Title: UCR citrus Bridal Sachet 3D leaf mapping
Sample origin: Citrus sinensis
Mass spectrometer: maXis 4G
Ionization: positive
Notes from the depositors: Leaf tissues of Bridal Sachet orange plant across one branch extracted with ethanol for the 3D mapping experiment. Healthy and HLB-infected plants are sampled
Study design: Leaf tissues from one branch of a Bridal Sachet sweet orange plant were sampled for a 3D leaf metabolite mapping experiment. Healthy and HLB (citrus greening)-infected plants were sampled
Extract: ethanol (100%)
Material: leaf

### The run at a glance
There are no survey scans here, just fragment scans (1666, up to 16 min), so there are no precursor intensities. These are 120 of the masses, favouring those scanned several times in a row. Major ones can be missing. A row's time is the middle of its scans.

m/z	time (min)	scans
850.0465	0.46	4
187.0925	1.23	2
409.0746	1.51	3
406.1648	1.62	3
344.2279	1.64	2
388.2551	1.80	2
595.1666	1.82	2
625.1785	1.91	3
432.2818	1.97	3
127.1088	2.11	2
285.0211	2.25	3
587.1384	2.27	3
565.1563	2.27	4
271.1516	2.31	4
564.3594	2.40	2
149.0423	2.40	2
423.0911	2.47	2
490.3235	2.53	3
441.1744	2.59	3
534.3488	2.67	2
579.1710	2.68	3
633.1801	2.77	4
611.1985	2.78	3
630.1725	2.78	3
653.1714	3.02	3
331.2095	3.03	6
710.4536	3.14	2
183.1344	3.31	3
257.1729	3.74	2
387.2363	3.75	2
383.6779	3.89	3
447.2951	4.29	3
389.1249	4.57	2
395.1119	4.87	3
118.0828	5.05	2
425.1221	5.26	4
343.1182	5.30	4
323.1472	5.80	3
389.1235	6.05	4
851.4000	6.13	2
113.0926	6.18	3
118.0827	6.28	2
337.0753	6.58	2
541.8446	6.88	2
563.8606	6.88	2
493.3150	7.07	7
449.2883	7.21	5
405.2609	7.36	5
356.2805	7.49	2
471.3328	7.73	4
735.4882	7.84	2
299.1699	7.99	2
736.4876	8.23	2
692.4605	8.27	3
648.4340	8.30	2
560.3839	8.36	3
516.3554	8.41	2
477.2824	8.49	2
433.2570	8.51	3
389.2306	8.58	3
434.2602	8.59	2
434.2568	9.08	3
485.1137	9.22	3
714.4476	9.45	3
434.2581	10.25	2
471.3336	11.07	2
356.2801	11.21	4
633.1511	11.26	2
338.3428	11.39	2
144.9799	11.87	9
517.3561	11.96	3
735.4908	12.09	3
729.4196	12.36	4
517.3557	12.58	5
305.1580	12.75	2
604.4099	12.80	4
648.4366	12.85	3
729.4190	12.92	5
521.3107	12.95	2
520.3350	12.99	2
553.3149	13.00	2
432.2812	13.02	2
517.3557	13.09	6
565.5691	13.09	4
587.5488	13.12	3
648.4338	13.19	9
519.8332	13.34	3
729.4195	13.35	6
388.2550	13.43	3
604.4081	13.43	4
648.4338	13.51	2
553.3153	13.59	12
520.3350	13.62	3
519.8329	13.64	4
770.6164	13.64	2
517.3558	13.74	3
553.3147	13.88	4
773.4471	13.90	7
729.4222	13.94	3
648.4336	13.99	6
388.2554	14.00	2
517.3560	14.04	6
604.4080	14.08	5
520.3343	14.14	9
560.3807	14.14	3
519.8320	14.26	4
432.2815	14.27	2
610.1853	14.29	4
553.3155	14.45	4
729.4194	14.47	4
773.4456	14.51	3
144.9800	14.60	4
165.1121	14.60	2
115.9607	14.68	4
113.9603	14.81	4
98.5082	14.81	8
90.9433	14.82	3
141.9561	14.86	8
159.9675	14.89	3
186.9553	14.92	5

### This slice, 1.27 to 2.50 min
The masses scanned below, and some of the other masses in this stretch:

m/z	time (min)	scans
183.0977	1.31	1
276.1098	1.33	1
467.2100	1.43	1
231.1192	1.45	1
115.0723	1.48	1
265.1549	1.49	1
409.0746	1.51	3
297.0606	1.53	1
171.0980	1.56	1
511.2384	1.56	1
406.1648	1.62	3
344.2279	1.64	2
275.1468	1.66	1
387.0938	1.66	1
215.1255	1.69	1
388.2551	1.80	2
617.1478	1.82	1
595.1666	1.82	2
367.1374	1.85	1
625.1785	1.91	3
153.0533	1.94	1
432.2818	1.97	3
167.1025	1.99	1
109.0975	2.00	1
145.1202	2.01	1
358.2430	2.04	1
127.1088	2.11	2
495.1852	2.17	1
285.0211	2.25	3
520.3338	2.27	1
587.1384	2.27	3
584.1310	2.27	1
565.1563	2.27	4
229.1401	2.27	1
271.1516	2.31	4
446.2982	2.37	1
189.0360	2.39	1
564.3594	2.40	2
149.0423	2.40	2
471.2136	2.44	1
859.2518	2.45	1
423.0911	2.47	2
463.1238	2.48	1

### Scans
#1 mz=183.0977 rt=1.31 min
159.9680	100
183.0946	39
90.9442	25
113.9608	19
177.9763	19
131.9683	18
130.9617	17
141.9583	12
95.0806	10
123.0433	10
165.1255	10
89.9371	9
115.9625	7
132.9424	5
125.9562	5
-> Reads as inorganic or metal-containing ion. Confidence 0.80.

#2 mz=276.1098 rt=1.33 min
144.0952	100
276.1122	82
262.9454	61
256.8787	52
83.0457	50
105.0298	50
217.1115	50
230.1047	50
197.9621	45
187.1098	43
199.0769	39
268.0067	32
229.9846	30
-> Tentative composition C11H18NO7+. A better scan would help confirm this.

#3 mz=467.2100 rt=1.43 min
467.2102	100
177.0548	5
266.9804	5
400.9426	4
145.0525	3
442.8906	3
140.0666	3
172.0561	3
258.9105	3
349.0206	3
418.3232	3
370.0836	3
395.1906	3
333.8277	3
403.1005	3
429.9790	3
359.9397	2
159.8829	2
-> Composition C18H36NaO12+; not identified further. This ion alone may not settle the call.

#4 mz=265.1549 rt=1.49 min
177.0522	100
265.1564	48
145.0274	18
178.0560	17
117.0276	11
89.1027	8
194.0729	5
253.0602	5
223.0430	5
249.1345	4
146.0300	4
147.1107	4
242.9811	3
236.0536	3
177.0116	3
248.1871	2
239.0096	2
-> Tentatively Feruloylputrescine, COc1cc(C=CC(=O)NCCCCN)ccc1O (C14H20N2O3, [M+H]+). Confidence 0.56. Class: Cinnamic acids and derivatives. A better scan would help confirm this.
Peaks: 265.1564 precursor; 177.0522 C10H9O3+ (C4H12N2 lost); 145.0274 C9H5O2+; 117.0276 C3H5N2O3+ (C11H16 lost)
Ranked candidates for C14H20N2O3 [M+H]+: Feruloylputrescine, COc1cc(C=CC(=O)NCCCCN)ccc1O, p=0.56; COc1ccc(C=CC(=O)NCCCCN)cc1O, p=0.06; not listed, p=0.38

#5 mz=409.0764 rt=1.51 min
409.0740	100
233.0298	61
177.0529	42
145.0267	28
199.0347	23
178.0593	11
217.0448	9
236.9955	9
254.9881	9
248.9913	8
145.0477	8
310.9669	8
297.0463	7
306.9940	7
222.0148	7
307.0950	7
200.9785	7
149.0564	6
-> Likely O-Feruloylgalactaric acid, COc1cc(C=CC(=O)OC(C(=O)O)C(O)C(O)C(O)C(=O)O)ccc1O (C16H18O11, [M+Na]+). Confidence 0.80. Class: Organooxygen compounds. A better scan would help confirm this.
Peaks: 409.0740 precursor; 297.0463 C9H13O11+ (C7H5Na lost); 233.0298 C8H9O8+ (C8H9NaO3 lost); 217.0448 C10H10NaO4+ (C6H8O7 lost); 199.0347 C10H8NaO3+; 149.0564 C7H10NaO2+
Ranked candidates for C16H18O11 [M+Na]+: O-Feruloylgalactaric acid, COc1cc(C=CC(=O)OC(C(=O)O)C(O)C(O)C(O)C(=O)O)ccc1O, p=0.80; not listed, p=0.20

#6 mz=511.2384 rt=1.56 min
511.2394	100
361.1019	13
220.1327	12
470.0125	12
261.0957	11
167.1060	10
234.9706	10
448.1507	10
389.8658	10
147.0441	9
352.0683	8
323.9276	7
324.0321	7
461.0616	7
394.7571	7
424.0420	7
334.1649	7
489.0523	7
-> Tentative composition C20H40NaO13+. This ion alone may not settle the call.

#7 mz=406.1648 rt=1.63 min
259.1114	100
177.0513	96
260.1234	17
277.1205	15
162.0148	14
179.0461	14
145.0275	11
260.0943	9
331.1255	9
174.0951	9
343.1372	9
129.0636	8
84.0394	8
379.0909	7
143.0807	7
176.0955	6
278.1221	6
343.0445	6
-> Tentative composition C24H24NO5+. A better scan would help confirm this.

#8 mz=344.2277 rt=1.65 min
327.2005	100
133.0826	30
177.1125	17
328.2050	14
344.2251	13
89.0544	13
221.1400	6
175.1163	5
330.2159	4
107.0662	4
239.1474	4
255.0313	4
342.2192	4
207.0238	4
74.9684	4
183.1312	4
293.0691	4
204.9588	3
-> Likely heptaethylene glycol, OCCOCCOCCOCCOCCOCCOCCO (C14H30O8, [M+NH4]+). Confidence 0.89. Class: Organooxygen compounds. A better scan would help confirm this.
Peaks: 327.2005 C14H31O8+ (NH3 lost); 239.1474 C10H23O6+ (*OCCOCCOCCOCCOCCO)
Ranked candidates for C14H30O8 [M+NH4]+: heptaethylene glycol, OCCOCCOCCOCCOCCOCCOCCO, p=0.89; not listed, p=0.11

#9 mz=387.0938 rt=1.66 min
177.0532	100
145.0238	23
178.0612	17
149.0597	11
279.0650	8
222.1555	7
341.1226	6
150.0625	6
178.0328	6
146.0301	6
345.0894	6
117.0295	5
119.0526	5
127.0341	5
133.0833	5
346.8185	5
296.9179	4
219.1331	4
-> Likely formula C16H18O11 ([M+H]+, ion C16H19O11+). A better scan would help confirm this. Confidence 0.92.
Peaks: 177.0532 C10H9O3+; 149.0597 C9H9O2+
Ranked candidates for C16H18O11 [M+H]+: O-Feruloylgalactaric acid, COc1cc(C=CC(=O)OC(C(=O)O)C(O)C(O)C(O)C(=O)O)ccc1O, p=0.26; not listed, p=0.74

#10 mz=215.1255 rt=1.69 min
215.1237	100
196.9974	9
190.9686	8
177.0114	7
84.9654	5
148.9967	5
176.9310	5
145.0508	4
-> Composition C9H20NaO4+; not identified further. This ion alone may not settle the call.

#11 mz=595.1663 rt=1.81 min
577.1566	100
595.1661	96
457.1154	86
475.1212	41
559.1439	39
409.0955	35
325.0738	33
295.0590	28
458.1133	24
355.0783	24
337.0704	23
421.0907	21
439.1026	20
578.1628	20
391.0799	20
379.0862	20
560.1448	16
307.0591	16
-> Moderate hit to Vicenin 2, C1(O)C(CO)OC(c2c(O)c(C3OC(CO)C(O)C(O)C3O)c3oc(-c4ccc(O)cc4)cc(=O)c3c2O)C(O)C1O; C27H30O15 as [M+H]+. The formula is firmer than the structure. (Phenylpropanoids and polyketides / Flavonoids).
Peaks: 595.1661 precursor; 577.1566 C27H29O14+ (H2O lost); 559.1439 C27H27O13+ (2 H2O lost); 475.1212 C23H23O11+ (C4H8O4 lost); 439.1026 C16H23O14+ (C11H8O lost); 409.0955 C15H21O13+ (C12H10O2 lost); 379.0862 C14H19O12+; 355.0783 C19H15O7+; 337.0704 C19H13O6+; 325.0738 C11H17O11+; 307.0591 C18H11O5+; 295.0590 C17H11O5+

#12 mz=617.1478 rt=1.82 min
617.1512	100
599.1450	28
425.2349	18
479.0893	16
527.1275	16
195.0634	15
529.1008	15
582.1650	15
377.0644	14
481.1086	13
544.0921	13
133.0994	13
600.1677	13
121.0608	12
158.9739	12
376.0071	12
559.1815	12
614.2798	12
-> Comes out with scan 11, and the two masses fit one molecule, C27H30O15, as [M+H]+ there and [M+Na]+ here. The ion is then C27H30NaO15+.
Peaks: 617.1512 precursor; 529.1008 C25H21O13+; 479.0893 C23H20NaO10+ (C4H10O5 lost)
Ranked candidates for C27H30O15 [M+Na]+: Vicenin 2, O=c1cc(-c2ccc(O)cc2)oc2c(C3OC(CO)C(O)C(O)C3O)c(O)c(C3OC(CO)C(O)C(O)C3O)c(O)c12, p=0.25; O=c1c(-c2ccc(O)cc2)coc2c(C3OC(CO)C(O)C(O)C3O)c(O)c(C3OC(CO)C(O)C(O)C3O)c(O)c12, p=0.03; not listed, p=0.72

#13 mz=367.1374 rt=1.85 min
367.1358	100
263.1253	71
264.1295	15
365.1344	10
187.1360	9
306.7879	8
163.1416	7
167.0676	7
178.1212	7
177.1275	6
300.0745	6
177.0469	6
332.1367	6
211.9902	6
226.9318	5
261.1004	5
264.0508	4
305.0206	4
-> Likely formula C16H24O8 ([M+Na]+, ion C16H24NaO8+). A better scan would help confirm this. Confidence 0.92.
Peaks: 367.1358 precursor; 177.1275 C12H17O+ (C4H7NaO7 lost); 167.0676 C7H12NaO3+

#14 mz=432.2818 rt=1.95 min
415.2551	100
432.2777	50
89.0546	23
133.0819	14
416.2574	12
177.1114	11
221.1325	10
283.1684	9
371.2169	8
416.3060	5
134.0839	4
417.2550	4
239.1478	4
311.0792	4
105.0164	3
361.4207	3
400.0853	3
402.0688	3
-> Likely Nonaethylene glycol, OCCOCCOCCOCCOCCOCCOCCOCCOCCO (C18H38O10, [M+NH4]+). A better scan would help confirm this. Confidence 0.81.
Peaks: 432.2777 precursor; 415.2551 C18H39O10+ (NH3 lost); 221.1325 C17H17+
Ranked candidates for C18H38O10 [M+NH4]+: Nonaethylene glycol, OCCOCCOCCOCCOCCOCCOCCOCCOCCO, p=0.81; not listed, p=0.19

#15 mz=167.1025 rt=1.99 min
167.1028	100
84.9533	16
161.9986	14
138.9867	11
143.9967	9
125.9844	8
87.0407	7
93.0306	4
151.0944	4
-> Tentative composition C6H11N6+. A better scan would help confirm this.

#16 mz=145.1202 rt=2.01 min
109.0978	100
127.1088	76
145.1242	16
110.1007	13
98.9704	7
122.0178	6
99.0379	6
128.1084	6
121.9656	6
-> Losses from the precursor: H2O to 127.1088, 2 H2O to 109.0978. No formula scored well. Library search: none.

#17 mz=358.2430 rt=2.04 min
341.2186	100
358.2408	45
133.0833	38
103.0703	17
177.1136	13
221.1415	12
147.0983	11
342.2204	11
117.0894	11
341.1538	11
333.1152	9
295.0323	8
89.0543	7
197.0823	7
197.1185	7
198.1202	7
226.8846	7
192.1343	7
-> Tentatively COCCOCCOCCOCCOCCOCCOCCO (C15H32O8, [M+NH4]+). A better scan would help confirm this. Confidence 0.62.
Peaks: 358.2408 precursor; 341.2186 C15H33O8+ (NH3 lost); 117.0894 C6H13O2+
Ranked candidates for C15H32O8 [M+NH4]+: COCCOCCOCCOCCOCCOCCOCCO, p=0.62; not listed, p=0.38

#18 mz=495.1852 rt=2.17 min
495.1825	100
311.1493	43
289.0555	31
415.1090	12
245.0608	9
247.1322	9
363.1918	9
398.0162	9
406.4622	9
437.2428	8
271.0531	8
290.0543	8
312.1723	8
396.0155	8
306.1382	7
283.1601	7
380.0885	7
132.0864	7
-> Tentative composition C24H31O11+. A better scan would help confirm this.

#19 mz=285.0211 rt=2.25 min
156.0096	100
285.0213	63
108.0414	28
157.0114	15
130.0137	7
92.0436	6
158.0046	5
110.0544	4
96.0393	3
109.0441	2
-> Tentatively Sulfachloropyridazine, Nc1ccc(S(=O)(=O)Nc2ccc(Cl)nn2)cc1 (C10H9ClN4O2S, [M+H]+). Confidence 0.64.
Ranked candidates for C10H9ClN4O2S [M+H]+: Sulfachloropyridazine, Nc1ccc(S(=O)(=O)Nc2ccc(Cl)nn2)cc1, p=0.64; not listed, p=0.36

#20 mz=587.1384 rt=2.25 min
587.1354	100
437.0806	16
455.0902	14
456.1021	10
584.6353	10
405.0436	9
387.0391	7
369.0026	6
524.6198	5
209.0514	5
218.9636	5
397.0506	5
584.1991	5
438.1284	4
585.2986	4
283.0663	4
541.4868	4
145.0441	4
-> Tentative composition C26H28NaO14+. Confidence 0.78.
Peaks: 587.1354 precursor; 455.0902 C21H20NaO10+ (C5H8O4 lost); 437.0806 C21H18NaO9+ (C5H10O5 lost); 369.0026 C12H10NaO12+; 283.0663 C9H15O10+

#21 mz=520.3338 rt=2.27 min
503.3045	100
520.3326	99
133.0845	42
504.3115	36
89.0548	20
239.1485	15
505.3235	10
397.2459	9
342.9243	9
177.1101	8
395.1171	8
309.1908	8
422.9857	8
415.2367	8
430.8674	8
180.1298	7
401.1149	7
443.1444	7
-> Likely undecaethylene glycol, OCCOCCOCCOCCOCCOCCOCCOCCOCCOCCOCCO (C22H46O12, [M+NH4]+). A better scan would help confirm this. Confidence 0.74.
Peaks: 520.3326 precursor; 503.3045 C22H47O12+ (NH3 lost); 239.1485 C10H23O6+ (*OCCOCCOCCOCCOCCO)
Ranked candidates for C22H46O12 [M+NH4]+: undecaethylene glycol, OCCOCCOCCOCCOCCOCCOCCOCCOCCOCCOCCO, p=0.74; not listed, p=0.26

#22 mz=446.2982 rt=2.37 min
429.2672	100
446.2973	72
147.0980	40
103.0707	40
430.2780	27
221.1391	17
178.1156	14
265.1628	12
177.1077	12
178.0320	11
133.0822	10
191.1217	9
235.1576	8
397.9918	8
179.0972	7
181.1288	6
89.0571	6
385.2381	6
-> Tentative composition C19H44NO10+. A better scan would help confirm this.

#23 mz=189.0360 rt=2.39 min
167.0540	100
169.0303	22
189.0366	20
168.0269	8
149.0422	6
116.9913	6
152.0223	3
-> Reads as siloxane background ion. Confidence 0.95.

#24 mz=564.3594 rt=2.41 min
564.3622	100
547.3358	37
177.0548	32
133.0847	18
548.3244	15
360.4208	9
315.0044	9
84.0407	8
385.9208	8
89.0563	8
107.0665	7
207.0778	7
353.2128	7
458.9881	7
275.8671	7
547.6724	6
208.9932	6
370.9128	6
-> Tentative composition C24H54NO13+. A better scan would help confirm this.

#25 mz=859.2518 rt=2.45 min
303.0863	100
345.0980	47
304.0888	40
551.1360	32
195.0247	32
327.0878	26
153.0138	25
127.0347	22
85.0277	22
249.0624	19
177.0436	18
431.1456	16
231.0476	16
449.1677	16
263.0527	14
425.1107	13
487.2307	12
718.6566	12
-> Tentative composition C37H47O23+. Confidence 0.61.
Peaks: 551.1360 C25H27O14+; 487.2307 C27H35O8+; 449.1677 C19H29O12+; 425.1107 C12H25O16+; 345.0980 C18H17O7+; 303.0863 C16H15O6+; 263.0527 C13H11O6+; 231.0476 C9H11O7+; 85.0277 C4H5O2+

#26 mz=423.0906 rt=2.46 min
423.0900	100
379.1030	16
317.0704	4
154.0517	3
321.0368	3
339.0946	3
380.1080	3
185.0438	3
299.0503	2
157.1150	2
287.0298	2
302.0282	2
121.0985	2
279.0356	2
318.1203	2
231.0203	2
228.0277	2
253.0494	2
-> Tentative composition C17H20NaO11+. A better scan would help confirm this.

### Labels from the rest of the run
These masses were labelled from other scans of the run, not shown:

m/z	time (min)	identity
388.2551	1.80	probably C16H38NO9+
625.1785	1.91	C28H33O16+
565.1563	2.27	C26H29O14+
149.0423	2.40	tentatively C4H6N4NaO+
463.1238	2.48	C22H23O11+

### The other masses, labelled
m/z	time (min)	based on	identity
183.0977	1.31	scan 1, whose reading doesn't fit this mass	no label
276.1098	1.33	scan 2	tentatively C11H18NO7+
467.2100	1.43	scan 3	probably C18H36NaO12+
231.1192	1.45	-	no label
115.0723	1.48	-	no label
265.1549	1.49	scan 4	tentatively Feruloylputrescine, C14H20N2O3 [M+H]+
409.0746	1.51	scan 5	likely O-Feruloylgalactaric acid, C16H18O11 [M+Na]+
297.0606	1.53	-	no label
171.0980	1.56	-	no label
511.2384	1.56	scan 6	tentatively C20H40NaO13+
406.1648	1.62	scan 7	tentatively C24H24NO5+
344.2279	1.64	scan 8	likely heptaethylene glycol, C14H30O8 [M+NH4]+, usually a lab contaminant
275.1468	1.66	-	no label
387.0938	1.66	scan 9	probably C16H18O11 [M+H]+
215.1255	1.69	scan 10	probably C9H20NaO4+
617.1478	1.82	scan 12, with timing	probably [M+Na]+ of the molecule that gives 595.1666 (tentatively Vicenin 2 or an isomer)
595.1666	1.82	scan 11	tentatively Vicenin 2 or an isomer, C27H30O15 [M+H]+
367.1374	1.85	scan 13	probably C16H24O8 [M+Na]+
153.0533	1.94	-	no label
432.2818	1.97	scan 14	likely Nonaethylene glycol, C18H38O10 [M+NH4]+, usually a lab contaminant
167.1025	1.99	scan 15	tentatively C6H11N6+
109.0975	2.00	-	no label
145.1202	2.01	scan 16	no label
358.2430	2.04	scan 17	tentatively COCCOCCOCCOCCOCCOCCOCCO, C15H32O8 [M+NH4]+, usually a lab contaminant
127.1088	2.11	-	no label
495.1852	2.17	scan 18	tentatively C24H31O11+
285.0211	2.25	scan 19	tentatively Sulfachloropyridazine, C10H9ClN4O2S [M+H]+, often an added standard
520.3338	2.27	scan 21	likely undecaethylene glycol, C22H46O12 [M+NH4]+, usually a lab contaminant
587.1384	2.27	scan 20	tentatively C26H28NaO14+
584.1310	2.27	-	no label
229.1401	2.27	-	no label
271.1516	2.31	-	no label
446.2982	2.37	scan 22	tentatively C19H44NO10+, in a PEG-type series, so probably a contaminant
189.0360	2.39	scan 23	probably a siloxane background ion
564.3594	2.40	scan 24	tentatively C24H54NO13+, in a PEG-type series, so probably a contaminant
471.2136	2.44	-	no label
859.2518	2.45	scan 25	tentatively C37H47O23+
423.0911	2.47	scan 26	tentatively C17H20NaO11+

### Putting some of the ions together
- At 1.82 min, 2 masses probably come from one molecule, tentatively Vicenin 2 or an isomer (C27H30O15): 595.1666 [M+H]+ and 617.1478 [M+Na]+.